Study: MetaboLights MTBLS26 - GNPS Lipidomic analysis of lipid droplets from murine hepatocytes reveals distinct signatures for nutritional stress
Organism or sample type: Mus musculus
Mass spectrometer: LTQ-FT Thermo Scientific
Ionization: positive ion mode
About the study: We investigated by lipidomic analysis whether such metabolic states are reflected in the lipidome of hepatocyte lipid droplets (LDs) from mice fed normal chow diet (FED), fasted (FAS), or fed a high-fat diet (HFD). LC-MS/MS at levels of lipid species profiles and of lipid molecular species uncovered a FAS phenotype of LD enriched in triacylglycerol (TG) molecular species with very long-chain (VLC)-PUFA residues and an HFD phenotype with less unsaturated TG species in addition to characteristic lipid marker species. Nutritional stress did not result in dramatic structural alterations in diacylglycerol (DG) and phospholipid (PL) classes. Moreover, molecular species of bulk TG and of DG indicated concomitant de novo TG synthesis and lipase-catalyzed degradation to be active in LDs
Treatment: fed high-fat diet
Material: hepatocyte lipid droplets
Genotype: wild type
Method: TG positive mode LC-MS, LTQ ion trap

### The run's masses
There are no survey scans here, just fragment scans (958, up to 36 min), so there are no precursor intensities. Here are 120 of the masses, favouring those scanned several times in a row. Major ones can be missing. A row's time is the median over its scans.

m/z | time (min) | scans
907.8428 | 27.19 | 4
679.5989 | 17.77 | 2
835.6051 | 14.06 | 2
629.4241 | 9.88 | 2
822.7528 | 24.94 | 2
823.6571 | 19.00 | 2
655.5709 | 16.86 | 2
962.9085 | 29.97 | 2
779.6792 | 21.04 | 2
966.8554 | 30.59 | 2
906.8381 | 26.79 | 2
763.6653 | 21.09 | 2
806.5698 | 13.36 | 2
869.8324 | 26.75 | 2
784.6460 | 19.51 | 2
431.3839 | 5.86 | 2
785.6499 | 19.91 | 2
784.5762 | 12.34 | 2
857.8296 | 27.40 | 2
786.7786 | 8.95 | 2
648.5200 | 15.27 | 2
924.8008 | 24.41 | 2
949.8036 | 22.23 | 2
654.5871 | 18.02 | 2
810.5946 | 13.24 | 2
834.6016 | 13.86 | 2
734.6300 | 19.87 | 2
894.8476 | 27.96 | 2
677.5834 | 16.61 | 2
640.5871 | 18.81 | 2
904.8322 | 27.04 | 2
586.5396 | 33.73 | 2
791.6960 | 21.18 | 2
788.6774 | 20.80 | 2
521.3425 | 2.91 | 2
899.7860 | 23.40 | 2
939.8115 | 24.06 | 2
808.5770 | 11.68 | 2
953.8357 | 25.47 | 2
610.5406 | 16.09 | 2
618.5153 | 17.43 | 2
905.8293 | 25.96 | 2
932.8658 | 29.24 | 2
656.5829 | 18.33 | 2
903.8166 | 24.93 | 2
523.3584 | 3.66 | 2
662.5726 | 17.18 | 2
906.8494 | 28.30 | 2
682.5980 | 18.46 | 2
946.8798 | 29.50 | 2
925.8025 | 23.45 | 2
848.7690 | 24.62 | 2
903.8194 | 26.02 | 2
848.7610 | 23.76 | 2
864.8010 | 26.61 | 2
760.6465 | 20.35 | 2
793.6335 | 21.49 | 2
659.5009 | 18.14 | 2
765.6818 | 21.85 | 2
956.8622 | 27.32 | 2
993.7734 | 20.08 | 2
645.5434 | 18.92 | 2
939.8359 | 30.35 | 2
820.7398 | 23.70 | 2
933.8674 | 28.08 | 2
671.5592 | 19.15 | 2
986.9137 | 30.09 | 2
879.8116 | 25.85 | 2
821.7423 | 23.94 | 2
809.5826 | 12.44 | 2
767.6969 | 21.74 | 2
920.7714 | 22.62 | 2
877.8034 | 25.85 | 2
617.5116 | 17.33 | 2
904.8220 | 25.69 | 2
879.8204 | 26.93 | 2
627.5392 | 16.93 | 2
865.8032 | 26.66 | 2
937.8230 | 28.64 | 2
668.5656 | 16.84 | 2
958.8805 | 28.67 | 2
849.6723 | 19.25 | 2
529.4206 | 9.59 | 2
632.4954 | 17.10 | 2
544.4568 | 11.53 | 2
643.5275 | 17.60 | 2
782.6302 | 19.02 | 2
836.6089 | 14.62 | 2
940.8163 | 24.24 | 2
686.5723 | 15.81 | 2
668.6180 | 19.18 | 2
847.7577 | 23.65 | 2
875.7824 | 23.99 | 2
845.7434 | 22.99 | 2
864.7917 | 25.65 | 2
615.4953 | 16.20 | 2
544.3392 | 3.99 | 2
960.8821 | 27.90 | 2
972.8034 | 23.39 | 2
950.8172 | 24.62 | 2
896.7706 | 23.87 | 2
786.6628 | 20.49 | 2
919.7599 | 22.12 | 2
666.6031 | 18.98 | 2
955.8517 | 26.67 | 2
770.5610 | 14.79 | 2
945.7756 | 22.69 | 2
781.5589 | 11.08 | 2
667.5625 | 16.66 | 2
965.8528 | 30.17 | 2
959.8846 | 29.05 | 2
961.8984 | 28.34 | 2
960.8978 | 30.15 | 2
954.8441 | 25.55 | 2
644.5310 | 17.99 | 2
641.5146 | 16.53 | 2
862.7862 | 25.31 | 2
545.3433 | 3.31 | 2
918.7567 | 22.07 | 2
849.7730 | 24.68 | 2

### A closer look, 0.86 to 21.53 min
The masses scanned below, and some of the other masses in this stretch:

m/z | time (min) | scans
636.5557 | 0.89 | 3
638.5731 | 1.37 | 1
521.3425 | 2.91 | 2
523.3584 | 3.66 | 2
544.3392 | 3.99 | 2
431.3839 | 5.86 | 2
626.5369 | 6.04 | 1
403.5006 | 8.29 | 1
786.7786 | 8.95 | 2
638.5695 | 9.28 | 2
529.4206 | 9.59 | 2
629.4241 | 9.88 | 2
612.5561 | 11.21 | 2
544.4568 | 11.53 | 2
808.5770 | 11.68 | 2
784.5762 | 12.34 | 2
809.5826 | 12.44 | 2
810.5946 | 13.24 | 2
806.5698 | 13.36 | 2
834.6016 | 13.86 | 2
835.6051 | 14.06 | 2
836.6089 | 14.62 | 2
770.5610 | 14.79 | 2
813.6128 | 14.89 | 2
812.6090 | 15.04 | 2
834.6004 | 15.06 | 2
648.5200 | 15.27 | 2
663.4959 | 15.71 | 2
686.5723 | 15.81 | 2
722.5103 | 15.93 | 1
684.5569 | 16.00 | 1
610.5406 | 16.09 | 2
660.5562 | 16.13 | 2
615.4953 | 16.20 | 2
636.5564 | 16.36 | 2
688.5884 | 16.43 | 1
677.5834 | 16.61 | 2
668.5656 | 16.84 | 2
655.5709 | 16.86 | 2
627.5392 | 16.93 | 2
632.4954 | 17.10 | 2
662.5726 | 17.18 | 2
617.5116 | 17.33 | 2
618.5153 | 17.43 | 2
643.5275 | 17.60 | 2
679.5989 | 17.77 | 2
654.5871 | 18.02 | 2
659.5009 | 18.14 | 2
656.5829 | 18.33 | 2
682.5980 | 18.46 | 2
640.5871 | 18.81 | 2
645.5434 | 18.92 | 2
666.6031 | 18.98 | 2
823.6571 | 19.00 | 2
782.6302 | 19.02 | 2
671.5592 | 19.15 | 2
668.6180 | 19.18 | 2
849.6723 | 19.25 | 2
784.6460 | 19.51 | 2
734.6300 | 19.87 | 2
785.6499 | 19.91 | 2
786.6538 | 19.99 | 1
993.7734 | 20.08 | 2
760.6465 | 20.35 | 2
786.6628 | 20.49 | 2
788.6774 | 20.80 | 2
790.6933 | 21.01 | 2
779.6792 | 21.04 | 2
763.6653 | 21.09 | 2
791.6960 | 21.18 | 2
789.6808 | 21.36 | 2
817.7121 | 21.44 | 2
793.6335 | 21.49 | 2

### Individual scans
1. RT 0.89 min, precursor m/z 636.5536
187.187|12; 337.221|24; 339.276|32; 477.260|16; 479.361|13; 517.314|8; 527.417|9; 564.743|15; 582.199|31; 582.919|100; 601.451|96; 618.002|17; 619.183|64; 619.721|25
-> Ion formula probably C39H74NO5+. A better scan would help confirm this. Much of the strong signal is not assigned to this ion.

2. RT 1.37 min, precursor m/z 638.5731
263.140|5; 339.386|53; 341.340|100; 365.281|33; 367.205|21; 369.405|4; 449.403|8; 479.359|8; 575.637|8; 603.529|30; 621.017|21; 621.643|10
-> Ion formula probably C39H76NO5+. (p = 0.73).
Fragment ions: 341.340 = C22H45O2+; 449.403 = C29H53O3+

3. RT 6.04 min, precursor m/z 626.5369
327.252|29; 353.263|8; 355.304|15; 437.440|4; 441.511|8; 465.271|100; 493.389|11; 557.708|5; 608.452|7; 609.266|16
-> Ion formula probably C37H72NO6+. Much of the strong signal is not assigned to this ion.

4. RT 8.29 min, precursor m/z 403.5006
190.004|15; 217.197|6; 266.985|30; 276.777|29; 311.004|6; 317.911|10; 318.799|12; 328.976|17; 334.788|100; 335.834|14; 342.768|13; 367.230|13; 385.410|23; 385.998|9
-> Reads as inorganic or metal-containing ion. (p = 0.65)

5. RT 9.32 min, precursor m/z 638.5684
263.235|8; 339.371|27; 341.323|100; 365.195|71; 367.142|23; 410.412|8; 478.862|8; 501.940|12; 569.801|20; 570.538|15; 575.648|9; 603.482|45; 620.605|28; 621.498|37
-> Ion formula probably C39H76NO5+. A better scan would help confirm this. Much of the strong signal is not assigned to this ion.

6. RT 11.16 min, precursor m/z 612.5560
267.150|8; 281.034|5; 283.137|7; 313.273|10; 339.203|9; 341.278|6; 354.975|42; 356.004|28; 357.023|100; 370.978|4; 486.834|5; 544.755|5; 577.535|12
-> Ion formula probably C37H74NO5+. Much of the strong signal is not assigned to this ion.

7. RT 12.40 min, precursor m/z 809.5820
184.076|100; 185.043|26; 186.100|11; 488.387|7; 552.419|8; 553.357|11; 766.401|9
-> Likely formula C45H78NO8P ([M+NH4]+, ion C45H82N2O8P+). (p = 0.74).
Fragment ions: 184.076 = C12H10NO+; 185.043 = C8H9O5+; 488.387 = C27H55NO4P+; 552.419 = C32H59NO4P+; 553.357 = C26H54N2O8P+

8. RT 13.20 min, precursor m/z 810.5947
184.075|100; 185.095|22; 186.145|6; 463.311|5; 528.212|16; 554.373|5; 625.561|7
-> [M+H]+ of PC 38:4, C46H84NO8P. (p = 0.92).
Fragment ions: 625.561 = C42H73O3+

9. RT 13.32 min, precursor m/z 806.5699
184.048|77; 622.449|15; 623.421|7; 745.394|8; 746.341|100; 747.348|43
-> Ion formula probably C46H81NO8P+. A better scan would help confirm this. Much of the strong signal is not assigned to this ion.

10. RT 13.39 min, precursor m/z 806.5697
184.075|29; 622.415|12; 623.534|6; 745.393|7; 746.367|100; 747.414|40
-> Ion formula probably C46H81NO8P+. Much of the strong signal is not assigned to this ion.

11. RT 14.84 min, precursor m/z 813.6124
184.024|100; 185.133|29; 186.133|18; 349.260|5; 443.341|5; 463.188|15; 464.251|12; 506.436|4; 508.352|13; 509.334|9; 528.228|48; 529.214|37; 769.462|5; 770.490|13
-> Ion formula probably C45H86N2O8P+.
Fragment ions: 184.024 = C7H6NO5+; 185.133 = C14H17+; 506.436 = C28H61NO4P+; 509.334 = C24H50N2O7P+

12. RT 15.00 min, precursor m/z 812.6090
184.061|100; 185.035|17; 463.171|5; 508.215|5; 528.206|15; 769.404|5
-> Ion formula probably C46H87NO8P+. A better scan would help confirm this. (p = 0.68).
Fragment ions: 184.061 = C8H10NO4+; 185.035 = C8H10O3P+

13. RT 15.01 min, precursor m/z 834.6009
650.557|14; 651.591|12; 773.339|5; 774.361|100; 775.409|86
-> Ion formula probably C48H85NO8P+. Much of the strong signal is not assigned to this ion.

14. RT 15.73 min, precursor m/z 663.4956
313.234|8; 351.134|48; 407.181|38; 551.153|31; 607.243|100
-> Ion formula probably C41H68NaO5+. This ion alone may not settle the call. Much of the strong signal is not assigned to this ion.

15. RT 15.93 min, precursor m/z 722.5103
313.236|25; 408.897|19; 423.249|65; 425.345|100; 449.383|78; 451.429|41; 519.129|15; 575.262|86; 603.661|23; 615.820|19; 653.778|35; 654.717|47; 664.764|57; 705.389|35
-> Ion formula probably C43H73KNO5+. This ion alone may not settle the call. Much of the strong signal is not assigned to this ion.

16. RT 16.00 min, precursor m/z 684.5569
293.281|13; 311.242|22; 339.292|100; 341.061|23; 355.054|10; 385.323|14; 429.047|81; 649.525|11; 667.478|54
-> Ion formula probably C43H74NO5+. Much of the strong signal is not assigned to this ion.

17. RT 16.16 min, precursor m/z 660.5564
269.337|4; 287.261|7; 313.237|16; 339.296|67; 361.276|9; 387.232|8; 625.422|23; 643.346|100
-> Ion formula probably C41H74NO5+. Much of the strong signal is not assigned to this ion.

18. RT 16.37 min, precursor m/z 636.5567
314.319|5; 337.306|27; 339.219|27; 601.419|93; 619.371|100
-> Ion formula probably C39H74NO5+. A better scan would help confirm this. Much of the strong signal is not assigned to this ion.

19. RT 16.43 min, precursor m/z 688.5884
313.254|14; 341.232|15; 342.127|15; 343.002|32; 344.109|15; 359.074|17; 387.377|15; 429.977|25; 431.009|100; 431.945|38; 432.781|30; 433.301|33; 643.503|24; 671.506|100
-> Ion formula probably C43H78NO5+. Much of the strong signal is not assigned to this ion.

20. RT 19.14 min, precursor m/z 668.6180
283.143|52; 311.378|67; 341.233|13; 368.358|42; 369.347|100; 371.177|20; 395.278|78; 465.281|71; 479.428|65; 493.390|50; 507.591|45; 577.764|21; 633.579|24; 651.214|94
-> Ion formula probably C41H82NO5+. Much of the strong signal is not assigned to this ion.

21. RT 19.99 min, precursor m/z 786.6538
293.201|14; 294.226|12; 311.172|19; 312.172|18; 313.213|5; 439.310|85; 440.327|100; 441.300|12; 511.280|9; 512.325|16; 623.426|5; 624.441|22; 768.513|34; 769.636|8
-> Ion formula probably C47H89NNaO6+. This ion alone may not settle the call. (p = 0.60).
Fragment ions: 294.226 = C14H32NO5+; 313.213 = C19H30NaO2+; 439.310 = C25H43O6+; 769.636 = C47H86NaO6+ (loss of NH3)

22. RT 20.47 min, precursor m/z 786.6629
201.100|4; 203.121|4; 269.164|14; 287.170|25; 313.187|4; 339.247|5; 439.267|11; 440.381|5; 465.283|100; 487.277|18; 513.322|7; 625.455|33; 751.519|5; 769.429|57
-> Ion formula probably C49H88NO6+. A better scan would help confirm this. Much of the strong signal is not assigned to this ion.

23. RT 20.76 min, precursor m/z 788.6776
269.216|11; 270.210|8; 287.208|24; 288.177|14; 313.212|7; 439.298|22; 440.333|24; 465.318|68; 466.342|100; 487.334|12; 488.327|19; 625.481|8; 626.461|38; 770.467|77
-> Ion formula probably C49H90NO6+. Much of the strong signal is not assigned to this ion.

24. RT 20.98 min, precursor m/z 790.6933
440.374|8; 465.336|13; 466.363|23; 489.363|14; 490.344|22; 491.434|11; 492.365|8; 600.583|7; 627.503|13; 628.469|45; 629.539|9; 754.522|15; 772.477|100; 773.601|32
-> Ion formula probably C49H92NO6+. A better scan would help confirm this. Much of the strong signal is not assigned to this ion.

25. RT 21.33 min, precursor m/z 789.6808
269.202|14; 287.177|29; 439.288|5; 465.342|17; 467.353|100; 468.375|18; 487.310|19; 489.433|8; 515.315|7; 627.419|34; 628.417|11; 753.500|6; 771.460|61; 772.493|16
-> Ion formula probably C49H90NO6+. What was isolated is the M+1 isotope of that ion.

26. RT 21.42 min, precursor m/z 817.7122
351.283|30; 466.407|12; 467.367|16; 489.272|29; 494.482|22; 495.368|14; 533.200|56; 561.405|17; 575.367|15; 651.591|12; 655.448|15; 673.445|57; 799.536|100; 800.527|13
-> Ion formula probably C51H94NO6+. What was isolated is the M+1 isotope of that ion.

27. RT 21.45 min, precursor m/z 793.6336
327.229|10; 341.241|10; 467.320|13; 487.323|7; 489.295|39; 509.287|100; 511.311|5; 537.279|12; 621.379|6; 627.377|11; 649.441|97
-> Ion formula probably C49H86NaO6+. This ion alone may not settle the call. Much of the strong signal is not assigned to this ion.

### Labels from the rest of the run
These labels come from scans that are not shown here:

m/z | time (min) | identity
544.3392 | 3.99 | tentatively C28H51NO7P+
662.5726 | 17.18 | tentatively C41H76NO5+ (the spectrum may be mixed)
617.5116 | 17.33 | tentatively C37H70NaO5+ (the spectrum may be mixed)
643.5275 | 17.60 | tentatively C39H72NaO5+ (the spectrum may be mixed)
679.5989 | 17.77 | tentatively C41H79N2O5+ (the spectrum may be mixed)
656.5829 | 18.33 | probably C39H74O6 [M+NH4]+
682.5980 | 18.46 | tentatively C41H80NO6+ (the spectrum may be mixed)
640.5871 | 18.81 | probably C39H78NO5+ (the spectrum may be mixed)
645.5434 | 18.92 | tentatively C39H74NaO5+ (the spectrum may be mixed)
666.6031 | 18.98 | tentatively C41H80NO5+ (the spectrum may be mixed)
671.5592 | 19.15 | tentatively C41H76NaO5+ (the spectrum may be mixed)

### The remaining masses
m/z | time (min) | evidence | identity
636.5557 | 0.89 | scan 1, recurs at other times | tentatively C39H74NO5+ (the spectrum may be mixed) (perhaps background, or a peak's tail)
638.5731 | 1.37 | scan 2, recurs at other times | tentatively C39H76NO5+ (perhaps background, or a peak's tail)
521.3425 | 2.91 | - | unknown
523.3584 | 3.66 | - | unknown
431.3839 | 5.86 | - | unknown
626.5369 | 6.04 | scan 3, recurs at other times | tentatively C37H72NO6+ (the spectrum may be mixed) (perhaps background, or a peak's tail)
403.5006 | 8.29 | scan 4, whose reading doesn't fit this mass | unknown
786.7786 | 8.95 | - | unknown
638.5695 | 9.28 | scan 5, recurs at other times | tentatively C39H76NO5+ (the spectrum may be mixed) (perhaps background, or a peak's tail)
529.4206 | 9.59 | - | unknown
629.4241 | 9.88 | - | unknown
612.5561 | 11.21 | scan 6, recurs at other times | tentatively C37H74NO5+ (the spectrum may be mixed) (perhaps background, or a peak's tail)
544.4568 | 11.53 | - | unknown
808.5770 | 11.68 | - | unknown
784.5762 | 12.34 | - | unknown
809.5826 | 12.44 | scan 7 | probably C45H78NO8P [M+NH4]+
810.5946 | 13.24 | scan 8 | PC 38:4, C46H84NO8P [M+H]+
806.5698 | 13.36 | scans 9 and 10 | tentatively C46H81NO8P+ (the spectrum may be mixed)
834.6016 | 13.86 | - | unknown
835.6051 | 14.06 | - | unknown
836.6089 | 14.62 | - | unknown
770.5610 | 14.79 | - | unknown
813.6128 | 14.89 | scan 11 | tentatively C45H86N2O8P+
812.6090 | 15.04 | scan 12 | tentatively C46H87NO8P+
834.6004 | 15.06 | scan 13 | tentatively C48H85NO8P+ (the spectrum may be mixed)
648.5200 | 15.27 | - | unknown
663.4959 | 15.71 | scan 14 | tentatively C41H68NaO5+ (the spectrum may be mixed)
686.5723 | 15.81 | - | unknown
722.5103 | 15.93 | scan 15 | tentatively C43H73KNO5+ (the spectrum may be mixed)
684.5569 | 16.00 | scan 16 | tentatively C43H74NO5+ (the spectrum may be mixed)
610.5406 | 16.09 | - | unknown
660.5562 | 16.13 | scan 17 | tentatively C41H74NO5+ (the spectrum may be mixed)
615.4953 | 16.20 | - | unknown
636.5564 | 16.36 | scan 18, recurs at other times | tentatively C39H74NO5+ (the spectrum may be mixed) (perhaps background, or a peak's tail)
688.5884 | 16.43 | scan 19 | tentatively C43H78NO5+ (the spectrum may be mixed)
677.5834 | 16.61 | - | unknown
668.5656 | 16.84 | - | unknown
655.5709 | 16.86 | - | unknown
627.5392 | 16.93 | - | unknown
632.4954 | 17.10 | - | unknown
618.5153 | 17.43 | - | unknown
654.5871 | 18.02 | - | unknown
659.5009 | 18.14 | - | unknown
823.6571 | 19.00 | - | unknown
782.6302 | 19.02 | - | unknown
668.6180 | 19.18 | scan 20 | tentatively C41H82NO5+ (the spectrum may be mixed)
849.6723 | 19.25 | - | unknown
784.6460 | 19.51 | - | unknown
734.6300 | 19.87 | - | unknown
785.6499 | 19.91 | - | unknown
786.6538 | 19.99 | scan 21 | tentatively C47H89NNaO6+
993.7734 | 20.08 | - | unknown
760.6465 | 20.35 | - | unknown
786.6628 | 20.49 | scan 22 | tentatively C49H88NO6+ (the spectrum may be mixed)
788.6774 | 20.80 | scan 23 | tentatively C49H90NO6+ (the spectrum may be mixed)
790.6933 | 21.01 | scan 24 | tentatively C49H92NO6+ (the spectrum may be mixed)
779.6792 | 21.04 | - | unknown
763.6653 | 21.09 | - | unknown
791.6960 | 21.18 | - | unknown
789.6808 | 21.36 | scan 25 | perhaps an isotope peak of C49H90NO6+
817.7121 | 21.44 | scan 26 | perhaps an isotope peak of C51H94NO6+
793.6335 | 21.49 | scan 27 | tentatively C49H86NaO6+ (the spectrum may be mixed)